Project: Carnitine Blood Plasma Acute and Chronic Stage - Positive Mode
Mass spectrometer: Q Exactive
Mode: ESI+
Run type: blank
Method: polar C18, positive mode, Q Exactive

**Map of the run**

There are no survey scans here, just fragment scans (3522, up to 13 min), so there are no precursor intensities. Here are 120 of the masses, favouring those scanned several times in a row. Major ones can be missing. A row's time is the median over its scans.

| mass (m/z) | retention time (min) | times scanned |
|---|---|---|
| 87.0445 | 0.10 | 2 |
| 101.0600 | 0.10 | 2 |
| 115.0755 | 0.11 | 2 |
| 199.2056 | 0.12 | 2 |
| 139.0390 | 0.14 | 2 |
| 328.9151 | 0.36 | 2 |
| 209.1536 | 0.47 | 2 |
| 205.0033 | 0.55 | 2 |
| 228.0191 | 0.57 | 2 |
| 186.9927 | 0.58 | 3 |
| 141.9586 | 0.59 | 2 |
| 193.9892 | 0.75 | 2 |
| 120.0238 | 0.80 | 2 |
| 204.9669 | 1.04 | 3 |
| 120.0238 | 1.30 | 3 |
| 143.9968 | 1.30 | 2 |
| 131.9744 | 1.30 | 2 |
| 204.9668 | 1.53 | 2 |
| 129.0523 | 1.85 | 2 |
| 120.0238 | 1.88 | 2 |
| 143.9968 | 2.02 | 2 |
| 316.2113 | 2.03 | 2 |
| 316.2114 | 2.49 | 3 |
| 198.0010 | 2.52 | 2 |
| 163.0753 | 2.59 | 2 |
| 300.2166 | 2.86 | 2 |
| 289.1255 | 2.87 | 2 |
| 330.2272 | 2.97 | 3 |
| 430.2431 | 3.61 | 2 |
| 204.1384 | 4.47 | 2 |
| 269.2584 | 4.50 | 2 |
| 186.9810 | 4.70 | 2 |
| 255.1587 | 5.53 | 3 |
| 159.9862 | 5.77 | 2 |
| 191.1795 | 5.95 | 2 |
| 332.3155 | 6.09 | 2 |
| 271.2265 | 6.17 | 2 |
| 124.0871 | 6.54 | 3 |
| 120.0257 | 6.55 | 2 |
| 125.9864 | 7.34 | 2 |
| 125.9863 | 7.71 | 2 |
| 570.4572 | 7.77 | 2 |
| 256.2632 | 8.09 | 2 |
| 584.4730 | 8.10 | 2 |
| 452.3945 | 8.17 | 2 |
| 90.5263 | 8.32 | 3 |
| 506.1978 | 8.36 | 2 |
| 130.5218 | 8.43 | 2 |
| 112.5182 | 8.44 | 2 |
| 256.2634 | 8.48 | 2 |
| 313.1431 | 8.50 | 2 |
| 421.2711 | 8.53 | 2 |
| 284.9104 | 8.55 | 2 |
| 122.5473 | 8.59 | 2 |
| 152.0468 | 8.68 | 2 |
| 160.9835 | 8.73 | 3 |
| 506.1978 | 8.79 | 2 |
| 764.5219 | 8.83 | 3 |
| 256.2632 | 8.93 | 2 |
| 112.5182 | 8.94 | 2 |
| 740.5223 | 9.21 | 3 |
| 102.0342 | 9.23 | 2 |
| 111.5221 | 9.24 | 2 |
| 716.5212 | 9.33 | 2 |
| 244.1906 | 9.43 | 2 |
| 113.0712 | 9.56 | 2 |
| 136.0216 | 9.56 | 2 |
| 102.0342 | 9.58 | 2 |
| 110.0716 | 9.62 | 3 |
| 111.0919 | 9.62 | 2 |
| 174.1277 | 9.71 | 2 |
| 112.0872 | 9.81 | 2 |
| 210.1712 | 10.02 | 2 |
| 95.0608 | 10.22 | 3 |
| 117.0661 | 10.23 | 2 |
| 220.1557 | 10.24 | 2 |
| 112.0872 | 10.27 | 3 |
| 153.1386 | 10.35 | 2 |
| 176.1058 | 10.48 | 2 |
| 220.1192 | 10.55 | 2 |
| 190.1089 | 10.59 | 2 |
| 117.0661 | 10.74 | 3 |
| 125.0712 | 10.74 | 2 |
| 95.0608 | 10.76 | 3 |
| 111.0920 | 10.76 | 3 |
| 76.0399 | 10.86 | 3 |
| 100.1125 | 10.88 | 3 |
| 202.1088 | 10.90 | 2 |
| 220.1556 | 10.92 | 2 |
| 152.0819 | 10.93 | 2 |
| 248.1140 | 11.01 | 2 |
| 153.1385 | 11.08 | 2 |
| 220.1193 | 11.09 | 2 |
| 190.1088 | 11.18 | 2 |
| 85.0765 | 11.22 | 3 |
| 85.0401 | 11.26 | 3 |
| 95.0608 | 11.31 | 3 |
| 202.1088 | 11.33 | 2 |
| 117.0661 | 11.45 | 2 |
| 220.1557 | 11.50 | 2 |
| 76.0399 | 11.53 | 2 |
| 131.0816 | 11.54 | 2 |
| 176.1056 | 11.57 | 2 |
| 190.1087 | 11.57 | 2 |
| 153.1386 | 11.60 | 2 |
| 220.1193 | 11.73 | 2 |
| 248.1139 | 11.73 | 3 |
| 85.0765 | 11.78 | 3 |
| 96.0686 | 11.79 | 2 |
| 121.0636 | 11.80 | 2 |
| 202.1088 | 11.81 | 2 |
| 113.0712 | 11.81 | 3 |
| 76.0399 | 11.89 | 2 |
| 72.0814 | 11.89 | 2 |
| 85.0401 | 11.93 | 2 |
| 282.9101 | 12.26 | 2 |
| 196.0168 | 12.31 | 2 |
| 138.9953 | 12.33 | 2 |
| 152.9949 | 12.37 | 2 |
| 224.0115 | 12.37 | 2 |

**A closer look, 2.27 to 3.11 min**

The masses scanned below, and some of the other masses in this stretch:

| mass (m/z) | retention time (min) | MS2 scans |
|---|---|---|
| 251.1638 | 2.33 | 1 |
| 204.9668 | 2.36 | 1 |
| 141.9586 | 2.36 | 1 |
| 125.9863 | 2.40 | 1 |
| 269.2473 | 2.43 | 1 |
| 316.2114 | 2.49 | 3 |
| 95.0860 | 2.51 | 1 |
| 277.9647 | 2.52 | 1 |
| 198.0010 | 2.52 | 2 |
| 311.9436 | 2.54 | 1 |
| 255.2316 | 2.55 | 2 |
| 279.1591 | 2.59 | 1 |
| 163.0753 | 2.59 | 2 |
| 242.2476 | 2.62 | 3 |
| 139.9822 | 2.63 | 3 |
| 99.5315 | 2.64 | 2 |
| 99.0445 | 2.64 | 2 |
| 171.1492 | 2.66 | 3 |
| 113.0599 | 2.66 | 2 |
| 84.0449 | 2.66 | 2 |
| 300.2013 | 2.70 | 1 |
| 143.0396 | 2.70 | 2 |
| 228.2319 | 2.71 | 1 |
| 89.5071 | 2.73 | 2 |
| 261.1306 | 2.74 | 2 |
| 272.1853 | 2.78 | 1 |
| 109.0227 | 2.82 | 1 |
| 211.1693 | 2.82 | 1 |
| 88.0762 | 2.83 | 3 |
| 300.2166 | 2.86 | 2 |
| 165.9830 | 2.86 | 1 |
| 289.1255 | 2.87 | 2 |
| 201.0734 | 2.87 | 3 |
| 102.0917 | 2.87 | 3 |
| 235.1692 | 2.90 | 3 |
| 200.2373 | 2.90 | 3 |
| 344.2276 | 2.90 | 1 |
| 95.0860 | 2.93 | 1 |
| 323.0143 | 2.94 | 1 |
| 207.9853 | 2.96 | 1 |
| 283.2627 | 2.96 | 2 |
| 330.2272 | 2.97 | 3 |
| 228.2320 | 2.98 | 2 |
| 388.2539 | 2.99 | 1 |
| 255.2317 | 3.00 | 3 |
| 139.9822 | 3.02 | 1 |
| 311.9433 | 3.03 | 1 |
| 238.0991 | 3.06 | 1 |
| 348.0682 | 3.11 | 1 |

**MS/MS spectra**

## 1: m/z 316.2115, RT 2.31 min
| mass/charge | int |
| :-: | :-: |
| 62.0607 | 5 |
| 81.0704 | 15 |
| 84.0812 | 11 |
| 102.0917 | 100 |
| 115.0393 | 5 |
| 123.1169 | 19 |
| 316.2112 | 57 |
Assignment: Likely formula C16H29NO5 ([M+H]+, ion C16H30NO5+). Likely class: Fatty Acyls.
Peak formulas, by exact mass: 62.0607 C2H8NO+; 81.0704 C6H9+; 84.0812 C5H10N+; 102.0917 C5H12NO+; 115.0393 C5H7O3+; 123.1169 C9H15+; 316.2112 C16H30NO5+ (precursor)
Structure candidates for C16H29NO5 [M+H]+, most likely first: COC(=O)CCC(=O)OCCN1C(C)(C)CC(O)CC1(C)C (0.11); CC1(C)CC(OC(=O)CCCC(=O)O)CC(C)(C)N1CCO (in silico) (0.03); COC(=O)CCC(=O)OC1CC(C)(C)N(CCO)C(C)(C)C1 (in silico) (0.03); not listed (0.83)

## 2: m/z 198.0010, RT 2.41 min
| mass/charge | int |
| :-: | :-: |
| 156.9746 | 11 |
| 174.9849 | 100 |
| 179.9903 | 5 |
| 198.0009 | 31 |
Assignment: Reads as inorganic or metal-containing ion.

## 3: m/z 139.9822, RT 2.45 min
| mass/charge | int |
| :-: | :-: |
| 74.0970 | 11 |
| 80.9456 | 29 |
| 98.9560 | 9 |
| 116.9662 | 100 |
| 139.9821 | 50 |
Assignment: Reads as inorganic or metal-containing ion.

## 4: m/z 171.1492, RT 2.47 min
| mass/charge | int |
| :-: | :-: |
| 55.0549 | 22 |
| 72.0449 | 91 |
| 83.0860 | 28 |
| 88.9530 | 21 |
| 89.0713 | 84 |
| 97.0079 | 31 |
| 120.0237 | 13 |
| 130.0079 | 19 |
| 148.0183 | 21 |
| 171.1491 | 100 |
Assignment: Likely formula C9H18N2O ([M+H]+, ion C9H19N2O+).
Peak formulas, by exact mass: 55.0549 C4H7+; 72.0449 C3H6NO+; 83.0860 C6H11+; 89.0713 C3H9N2O+; 171.1491 C9H19N2O+ (precursor)
Structure candidates for C9H18N2O [M+H]+, most likely first: 3-Cyclohexyl-1,1-dimethylurea, CN(C)C(=O)NC1CCCCC1 (0.24); not listed (0.76)

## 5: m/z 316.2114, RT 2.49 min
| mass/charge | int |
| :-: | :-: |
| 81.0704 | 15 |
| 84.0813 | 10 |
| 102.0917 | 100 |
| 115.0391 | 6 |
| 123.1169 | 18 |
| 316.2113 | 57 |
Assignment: Likely formula C16H29NO5 ([M+H]+, ion C16H30NO5+). Likely class: Fatty Acyls.
Peak formulas, by exact mass: 81.0704 C6H9+; 84.0813 C5H10N+; 102.0917 C5H12NO+; 115.0391 C5H7O3+; 123.1169 C9H15+; 316.2113 C16H30NO5+ (precursor)
Structure candidates for C16H29NO5 [M+H]+, most likely first: COC(=O)CCC(=O)OCCN1C(C)(C)CC(O)CC1(C)C (0.11); CC1(C)CC(OC(=O)CCCC(=O)O)CC(C)(C)N1CCO (in silico) (0.03); COC(=O)CCC(=O)OC1CC(C)(C)N(CCO)C(C)(C)C1 (in silico) (0.03); not listed (0.83)

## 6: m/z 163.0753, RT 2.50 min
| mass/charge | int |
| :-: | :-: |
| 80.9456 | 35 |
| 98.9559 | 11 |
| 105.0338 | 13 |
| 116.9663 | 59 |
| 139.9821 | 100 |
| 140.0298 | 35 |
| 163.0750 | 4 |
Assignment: Tentative composition C10H11O2+. Much of the strong signal is not assigned to this ion.

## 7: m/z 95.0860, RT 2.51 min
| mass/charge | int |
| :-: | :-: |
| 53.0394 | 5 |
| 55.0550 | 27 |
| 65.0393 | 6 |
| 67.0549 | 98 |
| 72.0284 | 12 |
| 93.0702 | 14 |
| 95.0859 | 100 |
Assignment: Composition C7H11+; not identified further. Possibly formed in the source.
Peak formulas, by exact mass: 53.0394 C4H5+; 55.0550 C4H7+; 65.0393 C5H5+; 67.0549 C5H7+; 95.0859 C7H11+ (precursor)

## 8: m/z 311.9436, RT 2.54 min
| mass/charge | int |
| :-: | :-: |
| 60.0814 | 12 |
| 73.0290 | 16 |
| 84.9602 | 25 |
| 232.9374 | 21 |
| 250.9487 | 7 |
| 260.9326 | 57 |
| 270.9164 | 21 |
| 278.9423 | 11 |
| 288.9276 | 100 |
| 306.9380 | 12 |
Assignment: Reads as inorganic or metal-containing ion.

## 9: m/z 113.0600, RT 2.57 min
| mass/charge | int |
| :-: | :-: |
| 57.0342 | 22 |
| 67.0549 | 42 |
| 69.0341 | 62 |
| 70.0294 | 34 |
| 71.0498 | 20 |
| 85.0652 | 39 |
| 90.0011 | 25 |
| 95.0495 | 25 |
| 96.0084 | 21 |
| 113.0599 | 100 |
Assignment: Composition C6H9O2+; not identified further.
Peak formulas, by exact mass: 57.0342 C3H5O+; 67.0549 C5H7+; 69.0341 C4H5O+; 71.0498 C4H7O+; 85.0652 C5H9O+; 95.0495 C6H7O+; 113.0599 C6H9O2+ (precursor)

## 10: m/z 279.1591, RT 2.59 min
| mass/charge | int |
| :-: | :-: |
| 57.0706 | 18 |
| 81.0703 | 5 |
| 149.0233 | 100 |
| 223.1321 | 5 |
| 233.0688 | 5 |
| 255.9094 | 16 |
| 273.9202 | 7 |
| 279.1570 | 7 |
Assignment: Likely formula C16H22O4 ([M+H]+, ion C16H23O4+). Likely class: Benzene and substituted derivatives.
Peak formulas, by exact mass: 57.0706 C4H9+; 81.0703 C6H9+; 149.0233 C8H5O3+; 279.1570 C16H23O4+ (precursor)
Structure candidates for C16H22O4 [M+H]+, most likely first: Dibutyl phthalate, CCCCOC(=O)c1ccccc1C(=O)OCCCC (0.35); O=C1CCC2(CC1)OOC1(O2)C2CC3CC(C2)CC1C3 (0.29); Diisobutyl phthalate, CC(C)COC(=O)c1ccccc1C(=O)OCC(C)C (0.07); not listed (0.29)

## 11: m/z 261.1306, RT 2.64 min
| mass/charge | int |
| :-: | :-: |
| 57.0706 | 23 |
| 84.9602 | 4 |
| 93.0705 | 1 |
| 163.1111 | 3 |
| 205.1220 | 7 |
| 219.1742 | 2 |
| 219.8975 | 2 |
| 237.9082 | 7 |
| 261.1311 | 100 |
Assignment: Tentative composition C10H22NaO6+. Another ion of the same compound would help confirm this.

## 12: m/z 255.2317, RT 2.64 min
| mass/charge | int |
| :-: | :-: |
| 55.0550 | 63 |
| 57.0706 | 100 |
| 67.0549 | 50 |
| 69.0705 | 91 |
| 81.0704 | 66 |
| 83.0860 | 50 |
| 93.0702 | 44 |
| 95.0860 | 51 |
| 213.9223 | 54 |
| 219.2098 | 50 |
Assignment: Composition C16H31O2+; not identified further. Likely class: Fatty Acyls.
Peak formulas, by exact mass: 55.0550 C4H7+; 57.0706 C4H9+; 67.0549 C5H7+; 69.0705 C5H9+; 81.0704 C6H9+; 83.0860 C6H11+; 93.0702 C7H9+; 95.0860 C7H11+

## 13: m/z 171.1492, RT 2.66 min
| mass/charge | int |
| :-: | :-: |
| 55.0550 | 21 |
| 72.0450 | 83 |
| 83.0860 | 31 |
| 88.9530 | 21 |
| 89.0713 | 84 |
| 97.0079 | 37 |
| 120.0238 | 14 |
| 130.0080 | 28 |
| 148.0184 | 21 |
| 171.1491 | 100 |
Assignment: Likely formula C9H18N2O ([M+H]+, ion C9H19N2O+).
Peak formulas, by exact mass: 55.0550 C4H7+; 72.0450 C3H6NO+; 83.0860 C6H11+; 89.0713 C3H9N2O+; 171.1491 C9H19N2O+ (precursor)
Structure candidates for C9H18N2O [M+H]+, most likely first: 3-Cyclohexyl-1,1-dimethylurea, CN(C)C(=O)NC1CCCCC1 (0.24); not listed (0.76)

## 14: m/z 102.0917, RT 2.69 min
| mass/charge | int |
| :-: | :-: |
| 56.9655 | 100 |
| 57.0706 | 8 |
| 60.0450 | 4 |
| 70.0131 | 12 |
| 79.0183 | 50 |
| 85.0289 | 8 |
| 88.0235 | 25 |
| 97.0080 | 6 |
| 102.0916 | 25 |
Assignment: Tentative composition C5H12NO+. Possibly formed in the source. Much of the strong signal is not assigned to this ion.

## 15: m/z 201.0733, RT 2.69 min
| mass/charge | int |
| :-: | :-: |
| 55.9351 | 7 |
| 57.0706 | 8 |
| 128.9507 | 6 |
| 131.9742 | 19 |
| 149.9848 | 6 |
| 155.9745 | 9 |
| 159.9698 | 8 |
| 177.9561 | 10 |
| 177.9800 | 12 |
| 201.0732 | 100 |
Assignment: Reads as inorganic or metal-containing ion.

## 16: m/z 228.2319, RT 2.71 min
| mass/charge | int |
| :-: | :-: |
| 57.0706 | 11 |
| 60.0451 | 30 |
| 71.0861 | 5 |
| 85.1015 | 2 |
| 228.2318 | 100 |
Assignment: Likely formula C14H29NO ([M+H]+, ion C14H30NO+).
Peak formulas, by exact mass: 57.0706 C4H9+; 60.0451 C2H6NO+; 71.0861 C5H11+; 85.1015 C6H13+; 228.2318 C14H30NO+ (precursor)
Structure candidates for C14H29NO [M+H]+, most likely first: N-dodecylacetamide, CCCCCCCCCCCCNC(C)=O (0.48); not listed (0.52)

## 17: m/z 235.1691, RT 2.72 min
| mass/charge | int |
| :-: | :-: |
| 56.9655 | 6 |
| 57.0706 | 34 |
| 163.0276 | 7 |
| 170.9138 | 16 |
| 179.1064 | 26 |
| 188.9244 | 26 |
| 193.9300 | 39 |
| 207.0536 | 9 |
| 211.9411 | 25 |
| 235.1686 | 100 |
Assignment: Likely formula C15H22O2 ([M+H]+, ion C15H23O2+).

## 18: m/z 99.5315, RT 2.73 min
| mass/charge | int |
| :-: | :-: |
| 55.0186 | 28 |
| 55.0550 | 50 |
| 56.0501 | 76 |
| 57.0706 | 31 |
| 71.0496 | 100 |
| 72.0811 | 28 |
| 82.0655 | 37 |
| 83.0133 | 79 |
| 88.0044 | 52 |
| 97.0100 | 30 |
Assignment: No confident formula. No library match.

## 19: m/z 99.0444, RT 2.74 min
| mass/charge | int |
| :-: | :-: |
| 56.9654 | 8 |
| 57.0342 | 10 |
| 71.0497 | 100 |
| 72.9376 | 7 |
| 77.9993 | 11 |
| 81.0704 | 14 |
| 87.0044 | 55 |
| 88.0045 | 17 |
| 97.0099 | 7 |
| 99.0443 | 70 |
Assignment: Tentative composition C5H7O2+.
Peak formulas, by exact mass: 57.0342 C3H5O+; 71.0497 C4H7O+; 99.0443 C5H7O2+ (precursor)

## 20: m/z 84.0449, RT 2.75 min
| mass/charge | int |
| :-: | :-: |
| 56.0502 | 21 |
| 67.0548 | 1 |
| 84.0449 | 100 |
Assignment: Likely formula C4H5NO ([M+H]+, ion C4H6NO+).
Peak formulas, by exact mass: 56.0502 C3H6N+; 84.0449 C4H6NO+ (precursor)

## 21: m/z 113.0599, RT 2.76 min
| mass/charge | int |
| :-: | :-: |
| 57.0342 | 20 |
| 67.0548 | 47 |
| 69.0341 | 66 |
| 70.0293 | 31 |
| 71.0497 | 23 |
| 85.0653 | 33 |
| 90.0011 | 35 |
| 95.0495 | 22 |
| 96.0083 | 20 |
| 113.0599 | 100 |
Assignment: Composition C6H9O2+; not identified further.
Peak formulas, by exact mass: 57.0342 C3H5O+; 67.0548 C5H7+; 69.0341 C4H5O+; 71.0497 C4H7O+; 85.0653 C5H9O+; 95.0495 C6H7O+; 113.0599 C6H9O2+ (precursor)
Structure candidates for C6H10O3 [M+H-H2O]+, most likely first: (Hydroxyethyl)methacrylate, C=C(C)C(=O)OCCO (0.27); not listed (0.73)

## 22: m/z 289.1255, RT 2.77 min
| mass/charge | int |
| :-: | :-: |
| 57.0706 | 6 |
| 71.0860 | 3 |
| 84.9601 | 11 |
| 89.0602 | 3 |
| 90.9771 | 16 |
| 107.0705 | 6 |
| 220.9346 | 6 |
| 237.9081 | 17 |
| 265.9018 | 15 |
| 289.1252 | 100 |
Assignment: Tentative composition C11H22NaO7+. Another ion of the same compound would help confirm this.

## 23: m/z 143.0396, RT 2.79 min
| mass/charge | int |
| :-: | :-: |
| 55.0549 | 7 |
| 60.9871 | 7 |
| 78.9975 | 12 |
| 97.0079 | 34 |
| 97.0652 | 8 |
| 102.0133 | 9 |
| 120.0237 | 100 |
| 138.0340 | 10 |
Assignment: By mass alone: 97.0652 C6H9O+, 55.0549 C4H7+. No confident formula. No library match.

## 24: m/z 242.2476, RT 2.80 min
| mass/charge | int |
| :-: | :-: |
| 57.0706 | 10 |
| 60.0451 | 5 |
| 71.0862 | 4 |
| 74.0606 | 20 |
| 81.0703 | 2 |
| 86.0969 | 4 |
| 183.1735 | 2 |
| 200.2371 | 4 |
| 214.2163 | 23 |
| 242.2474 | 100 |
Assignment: Likely formula C15H31NO ([M+H]+, ion C15H32NO+).
Peak formulas, by exact mass: 57.0706 C4H9+; 60.0451 C2H6NO+; 71.0862 C5H11+; 74.0606 C3H8NO+; 81.0703 C6H9+; 86.0969 C5H12N+; 200.2371 C13H30N+; 214.2163 C13H28NO+; 242.2474 C15H32NO+ (precursor)

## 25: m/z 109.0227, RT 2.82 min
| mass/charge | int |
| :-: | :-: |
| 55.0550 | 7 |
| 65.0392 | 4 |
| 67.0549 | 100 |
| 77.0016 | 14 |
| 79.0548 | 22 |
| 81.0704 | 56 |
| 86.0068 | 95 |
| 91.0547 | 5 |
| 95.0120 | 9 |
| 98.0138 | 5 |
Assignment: No confident formula. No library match.

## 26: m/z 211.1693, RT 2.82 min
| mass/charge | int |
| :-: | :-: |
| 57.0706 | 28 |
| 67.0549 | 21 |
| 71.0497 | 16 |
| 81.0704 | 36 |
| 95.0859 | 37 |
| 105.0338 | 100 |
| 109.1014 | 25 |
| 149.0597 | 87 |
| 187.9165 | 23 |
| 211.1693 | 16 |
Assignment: Likely formula C13H22O2 ([M+H]+, ion C13H23O2+).

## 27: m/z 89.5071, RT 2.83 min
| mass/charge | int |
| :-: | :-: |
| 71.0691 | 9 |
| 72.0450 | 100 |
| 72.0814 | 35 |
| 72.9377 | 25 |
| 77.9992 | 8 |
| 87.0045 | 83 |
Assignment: No confident formula. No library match.

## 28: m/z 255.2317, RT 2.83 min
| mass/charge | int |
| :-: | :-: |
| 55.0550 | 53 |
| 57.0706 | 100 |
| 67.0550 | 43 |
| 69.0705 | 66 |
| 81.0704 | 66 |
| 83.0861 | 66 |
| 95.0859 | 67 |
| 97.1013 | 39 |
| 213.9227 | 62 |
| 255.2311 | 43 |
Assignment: Composition C16H31O2+; not identified further. Likely class: Fatty Acyls.
Peak formulas, by exact mass: 55.0550 C4H7+; 57.0706 C4H9+; 67.0550 C5H7+; 69.0705 C5H9+; 81.0704 C6H9+; 83.0861 C6H11+; 95.0859 C7H11+; 97.1013 C7H13+; 255.2311 C16H31O2+ (precursor)

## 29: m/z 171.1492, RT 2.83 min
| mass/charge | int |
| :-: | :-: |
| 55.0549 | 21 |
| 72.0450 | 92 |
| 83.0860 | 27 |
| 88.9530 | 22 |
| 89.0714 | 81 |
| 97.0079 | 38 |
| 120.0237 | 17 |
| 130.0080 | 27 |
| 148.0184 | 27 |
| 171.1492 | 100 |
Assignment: Likely formula C9H18N2O ([M+H]+, ion C9H19N2O+).
Peak formulas, by exact mass: 55.0549 C4H7+; 72.0450 C3H6NO+; 83.0860 C6H11+; 89.0714 C3H9N2O+; 171.1492 C9H19N2O+ (precursor)
Structure candidates for C9H18N2O [M+H]+, most likely first: 3-Cyclohexyl-1,1-dimethylurea, CN(C)C(=O)NC1CCCCC1 (0.24); not listed (0.76)

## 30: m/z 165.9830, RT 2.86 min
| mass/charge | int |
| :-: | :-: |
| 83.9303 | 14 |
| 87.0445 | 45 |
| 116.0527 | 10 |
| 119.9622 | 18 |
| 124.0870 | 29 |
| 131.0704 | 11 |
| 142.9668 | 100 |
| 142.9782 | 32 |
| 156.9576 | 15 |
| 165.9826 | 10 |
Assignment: No confident formula. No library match.

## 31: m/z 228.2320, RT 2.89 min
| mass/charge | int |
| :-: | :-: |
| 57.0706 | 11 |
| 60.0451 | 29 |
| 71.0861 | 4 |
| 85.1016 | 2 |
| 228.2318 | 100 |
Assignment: Likely formula C14H29NO ([M+H]+, ion C14H30NO+).
Peak formulas, by exact mass: 57.0706 C4H9+; 60.0451 C2H6NO+; 71.0861 C5H11+; 85.1016 C6H13+; 228.2318 C14H30NO+ (precursor)
Structure candidates for C14H29NO [M+H]+, most likely first: N-dodecylacetamide, CCCCCCCCCCCCNC(C)=O (0.48); not listed (0.52)

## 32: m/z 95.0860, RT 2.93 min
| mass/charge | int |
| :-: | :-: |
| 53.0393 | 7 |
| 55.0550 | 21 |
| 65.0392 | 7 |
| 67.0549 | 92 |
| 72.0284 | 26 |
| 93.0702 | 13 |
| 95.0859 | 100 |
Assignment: Tentative composition C7H11+. Possibly formed in the source.
Peak formulas, by exact mass: 53.0393 C4H5+; 55.0550 C4H7+; 65.0392 C5H5+; 67.0549 C5H7+; 95.0859 C7H11+ (precursor)

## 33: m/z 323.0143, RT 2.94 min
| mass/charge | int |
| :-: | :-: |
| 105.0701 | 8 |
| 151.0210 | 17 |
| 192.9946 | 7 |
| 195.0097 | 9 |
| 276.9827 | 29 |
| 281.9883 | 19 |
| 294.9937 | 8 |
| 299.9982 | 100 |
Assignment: Probably not a sample metabolite as such: iron adduct ion, FeC12H15N2O3S+.

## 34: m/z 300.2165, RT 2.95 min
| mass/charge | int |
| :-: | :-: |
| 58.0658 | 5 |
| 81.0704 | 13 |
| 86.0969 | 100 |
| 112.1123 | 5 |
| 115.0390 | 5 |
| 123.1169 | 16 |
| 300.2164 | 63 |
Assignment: Likely formula C16H29NO4 ([M+H]+, ion C16H30NO4+).
Peak formulas, by exact mass: 58.0658 C3H8N+; 81.0704 C6H9+; 86.0969 C5H12N+; 112.1123 C7H14N+; 115.0390 C5H7O3+; 123.1169 C9H15+; 300.2164 C16H30NO4+ (precursor)
Structure candidates for C16H29NO4 [M+H]+, most likely first: CCN1C(C)(C)CC(OC(=O)CCC(=O)OC)CC1(C)C (0.31); CCN1C(C)(C)CC(OC(=O)CCCC(=O)O)CC1(C)C (in silico) (0.10); not listed (0.59)

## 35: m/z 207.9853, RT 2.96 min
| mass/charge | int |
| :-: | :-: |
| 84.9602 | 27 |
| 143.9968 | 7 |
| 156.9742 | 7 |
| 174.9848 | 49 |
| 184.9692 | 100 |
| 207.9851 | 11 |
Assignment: Reads as inorganic or metal-containing ion.

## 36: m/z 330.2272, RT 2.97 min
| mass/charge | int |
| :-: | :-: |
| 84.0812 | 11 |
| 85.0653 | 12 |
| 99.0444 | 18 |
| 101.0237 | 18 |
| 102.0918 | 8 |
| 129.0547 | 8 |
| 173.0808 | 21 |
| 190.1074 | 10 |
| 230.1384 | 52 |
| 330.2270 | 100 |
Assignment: Likely formula C17H31NO5 ([M+H]+, ion C17H32NO5+).
Peak formulas, by exact mass: 84.0812 C5H10N+; 85.0653 C5H9O+; 99.0444 C5H7O2+; 101.0237 C4H5O3+; 102.0918 C5H12NO+; 129.0547 C6H9O3+; 173.0808 C8H13O4+; 190.1074 C8H16NO4+; 230.1384 C11H20NO4+; 330.2270 C17H32NO5+ (precursor)
Structure candidates for C17H31NO5 [M+H]+, most likely first: CCOC(=O)CCC(=O)OCCN1C(C)(C)CC(O)CC1(C)C (in silico) (0.15); CCOC(=O)CCC(=O)OC(C)N1C(C)(C)CC(O)CC1(C)C (0.09); not listed (0.76)

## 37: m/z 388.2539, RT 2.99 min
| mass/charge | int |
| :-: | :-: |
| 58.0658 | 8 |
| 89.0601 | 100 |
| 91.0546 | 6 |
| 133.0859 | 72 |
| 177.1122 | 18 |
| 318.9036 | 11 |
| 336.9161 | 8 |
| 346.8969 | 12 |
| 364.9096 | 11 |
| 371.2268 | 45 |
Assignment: [M+NH4]+ of C16H34O9, probably Octaethylene glycol, OCCOCCOCCOCCOCCOCCOCCOCCO. Likely class: Organooxygen compounds.
Peak formulas, by exact mass: 89.0601 C4H9O2+ (piece *CCOCCO); 91.0546 C7H7+; 133.0859 C6H13O3+ (piece *CCOCCOCCO); 177.1122 C8H17O4+ (piece *CCOCCOCCOCCO); 371.2268 C16H35O9+
Structure candidates for C16H34O9 [M+NH4]+, most likely first: Octaethylene glycol, OCCOCCOCCOCCOCCOCCOCCOCCO (0.89); not listed (0.11)

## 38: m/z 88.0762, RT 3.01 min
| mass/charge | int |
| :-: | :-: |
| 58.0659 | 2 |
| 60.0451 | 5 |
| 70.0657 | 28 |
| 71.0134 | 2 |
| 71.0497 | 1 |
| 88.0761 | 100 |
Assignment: Likely formula C4H9NO ([M+H]+, ion C4H10NO+).
Peak formulas, by exact mass: 58.0659 C3H8N+; 60.0451 C2H6NO+; 70.0657 C4H8N+; 71.0497 C4H7O+; 88.0761 C4H10NO+ (precursor)
Structure candidates for C4H9NO [M+H]+, most likely first: 2-methylazetidin-2-ol, CC1(O)CCN1 (0.07); 3-aminobut-3-en-2-ol, C=C(N)C(C)O (0.05); 1-imino-2-methylpropan-2-ol, CC(C)(O)C=N (0.03); not listed (0.85)

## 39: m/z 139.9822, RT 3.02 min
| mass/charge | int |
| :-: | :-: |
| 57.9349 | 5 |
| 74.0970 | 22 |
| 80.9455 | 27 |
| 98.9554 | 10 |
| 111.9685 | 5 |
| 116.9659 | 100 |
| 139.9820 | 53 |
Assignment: Reads as inorganic or metal-containing ion.

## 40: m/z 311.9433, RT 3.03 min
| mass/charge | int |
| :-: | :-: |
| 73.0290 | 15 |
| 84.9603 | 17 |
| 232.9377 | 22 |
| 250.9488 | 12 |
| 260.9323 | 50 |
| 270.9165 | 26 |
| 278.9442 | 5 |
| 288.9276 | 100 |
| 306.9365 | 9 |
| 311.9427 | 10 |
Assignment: Reads as inorganic or metal-containing ion.

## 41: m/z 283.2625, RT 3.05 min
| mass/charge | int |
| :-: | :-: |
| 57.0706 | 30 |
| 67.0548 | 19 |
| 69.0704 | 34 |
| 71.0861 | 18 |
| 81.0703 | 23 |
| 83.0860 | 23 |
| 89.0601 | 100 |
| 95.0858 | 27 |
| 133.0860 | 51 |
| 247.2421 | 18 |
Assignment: Tentatively the lipid FA 18:1 (C18H34O2, [M+H]+).
Peak formulas, by exact mass: 57.0706 C4H9+; 67.0548 C5H7+; 69.0704 C5H9+; 71.0861 C5H11+; 81.0703 C6H9+; 83.0860 C6H11+; 95.0858 C7H11+; 247.2421 C18H31+

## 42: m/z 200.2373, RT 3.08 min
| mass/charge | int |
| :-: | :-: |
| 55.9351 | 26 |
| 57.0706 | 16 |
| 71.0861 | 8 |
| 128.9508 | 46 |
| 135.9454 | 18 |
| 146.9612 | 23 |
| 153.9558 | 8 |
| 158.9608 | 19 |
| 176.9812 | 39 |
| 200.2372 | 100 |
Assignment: Tentative composition C13H30N+. This spectrum alone may not be enough to confirm it. Much of the strong signal is not assigned to this ion.

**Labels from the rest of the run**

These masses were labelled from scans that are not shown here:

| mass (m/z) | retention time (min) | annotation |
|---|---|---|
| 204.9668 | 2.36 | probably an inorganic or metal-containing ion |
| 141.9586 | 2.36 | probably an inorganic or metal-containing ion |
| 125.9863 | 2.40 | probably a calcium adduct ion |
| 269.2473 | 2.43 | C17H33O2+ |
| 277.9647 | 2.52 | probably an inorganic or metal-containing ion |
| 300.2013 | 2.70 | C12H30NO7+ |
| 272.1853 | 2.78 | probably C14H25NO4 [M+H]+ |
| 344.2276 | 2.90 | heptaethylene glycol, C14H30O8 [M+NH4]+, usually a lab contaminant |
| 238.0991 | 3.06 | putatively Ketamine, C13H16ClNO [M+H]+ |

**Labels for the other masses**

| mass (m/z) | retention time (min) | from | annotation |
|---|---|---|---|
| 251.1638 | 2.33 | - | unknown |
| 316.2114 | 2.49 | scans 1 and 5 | probably C16H29NO5 [M+H]+ |
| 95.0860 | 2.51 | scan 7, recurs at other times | C7H11+ (perhaps background, or a peak's tail) |
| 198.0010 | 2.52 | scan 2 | probably an inorganic or metal-containing ion |
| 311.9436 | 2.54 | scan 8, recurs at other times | probably an inorganic or metal-containing ion (perhaps background, or a peak's tail) |
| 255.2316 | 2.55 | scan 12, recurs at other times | C16H31O2+ (perhaps background, or a peak's tail) |
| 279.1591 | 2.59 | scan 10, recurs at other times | probably C16H22O4 [M+H]+ (perhaps background, or a peak's tail) |
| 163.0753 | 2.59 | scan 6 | tentatively C10H11O2+ (the spectrum may be mixed) |
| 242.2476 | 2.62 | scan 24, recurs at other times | probably C15H31NO [M+H]+ (perhaps background, or a peak's tail) |
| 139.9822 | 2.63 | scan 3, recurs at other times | probably an inorganic or metal-containing ion (perhaps background, or a peak's tail) |
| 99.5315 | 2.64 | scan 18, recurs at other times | unknown (perhaps background, or a peak's tail) |
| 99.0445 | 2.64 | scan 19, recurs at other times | tentatively C5H7O2+ (perhaps background, or a peak's tail) |
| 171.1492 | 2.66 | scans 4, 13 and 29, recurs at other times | probably C9H18N2O [M+H]+ (perhaps background, or a peak's tail) |
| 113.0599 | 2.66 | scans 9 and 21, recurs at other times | C6H9O2+ (perhaps background, or a peak's tail) |
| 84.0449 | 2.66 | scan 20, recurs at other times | probably C4H5NO [M+H]+ (perhaps background, or a peak's tail) |
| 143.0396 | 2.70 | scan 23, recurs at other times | unknown (perhaps background, or a peak's tail) |
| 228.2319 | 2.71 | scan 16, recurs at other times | probably C14H29NO [M+H]+ (perhaps background, or a peak's tail) |
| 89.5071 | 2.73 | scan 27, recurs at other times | unknown (perhaps background, or a peak's tail) |
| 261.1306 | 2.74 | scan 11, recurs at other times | tentatively C10H22NaO6+ (perhaps background, or a peak's tail) |
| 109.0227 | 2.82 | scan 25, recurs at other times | unknown (perhaps background, or a peak's tail) |
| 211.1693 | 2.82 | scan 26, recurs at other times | probably C13H22O2 [M+H]+ (perhaps background, or a peak's tail) |
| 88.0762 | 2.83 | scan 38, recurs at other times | probably C4H9NO [M+H]+ (perhaps background, or a peak's tail) |
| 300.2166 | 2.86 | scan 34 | probably C16H29NO4 [M+H]+ |
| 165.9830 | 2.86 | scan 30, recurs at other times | unknown (perhaps background, or a peak's tail) |
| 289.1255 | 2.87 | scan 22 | tentatively C11H22NaO7+ |
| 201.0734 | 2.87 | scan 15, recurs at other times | probably an inorganic or metal-containing ion (perhaps background, or a peak's tail) |
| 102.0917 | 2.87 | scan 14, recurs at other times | tentatively C5H12NO+ (the spectrum may be mixed) (perhaps background, or a peak's tail) |
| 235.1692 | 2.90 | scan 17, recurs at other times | probably C15H22O2 [M+H]+ (perhaps background, or a peak's tail) |
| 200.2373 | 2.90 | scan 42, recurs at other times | tentatively C13H30N+ (the spectrum may be mixed) (perhaps background, or a peak's tail) |
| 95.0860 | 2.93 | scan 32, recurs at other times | tentatively C7H11+ (perhaps background, or a peak's tail) |
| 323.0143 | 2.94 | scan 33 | probably an iron adduct ion |
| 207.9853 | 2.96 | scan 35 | probably an inorganic or metal-containing ion |
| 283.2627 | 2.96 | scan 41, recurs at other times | tentatively FA 18:1, C18H34O2 [M+H]+ (perhaps background, or a peak's tail) |
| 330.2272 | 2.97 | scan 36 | probably C17H31NO5 [M+H]+ |
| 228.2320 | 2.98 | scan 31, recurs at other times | probably C14H29NO [M+H]+ (perhaps background, or a peak's tail) |
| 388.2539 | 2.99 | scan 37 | likely Octaethylene glycol, C16H34O9 [M+NH4]+, usually a lab contaminant |
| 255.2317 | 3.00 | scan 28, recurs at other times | C16H31O2+ (perhaps background, or a peak's tail) |
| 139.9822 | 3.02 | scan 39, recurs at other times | probably an inorganic or metal-containing ion (perhaps background, or a peak's tail) |
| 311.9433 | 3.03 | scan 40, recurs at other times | probably an inorganic or metal-containing ion (perhaps background, or a peak's tail) |
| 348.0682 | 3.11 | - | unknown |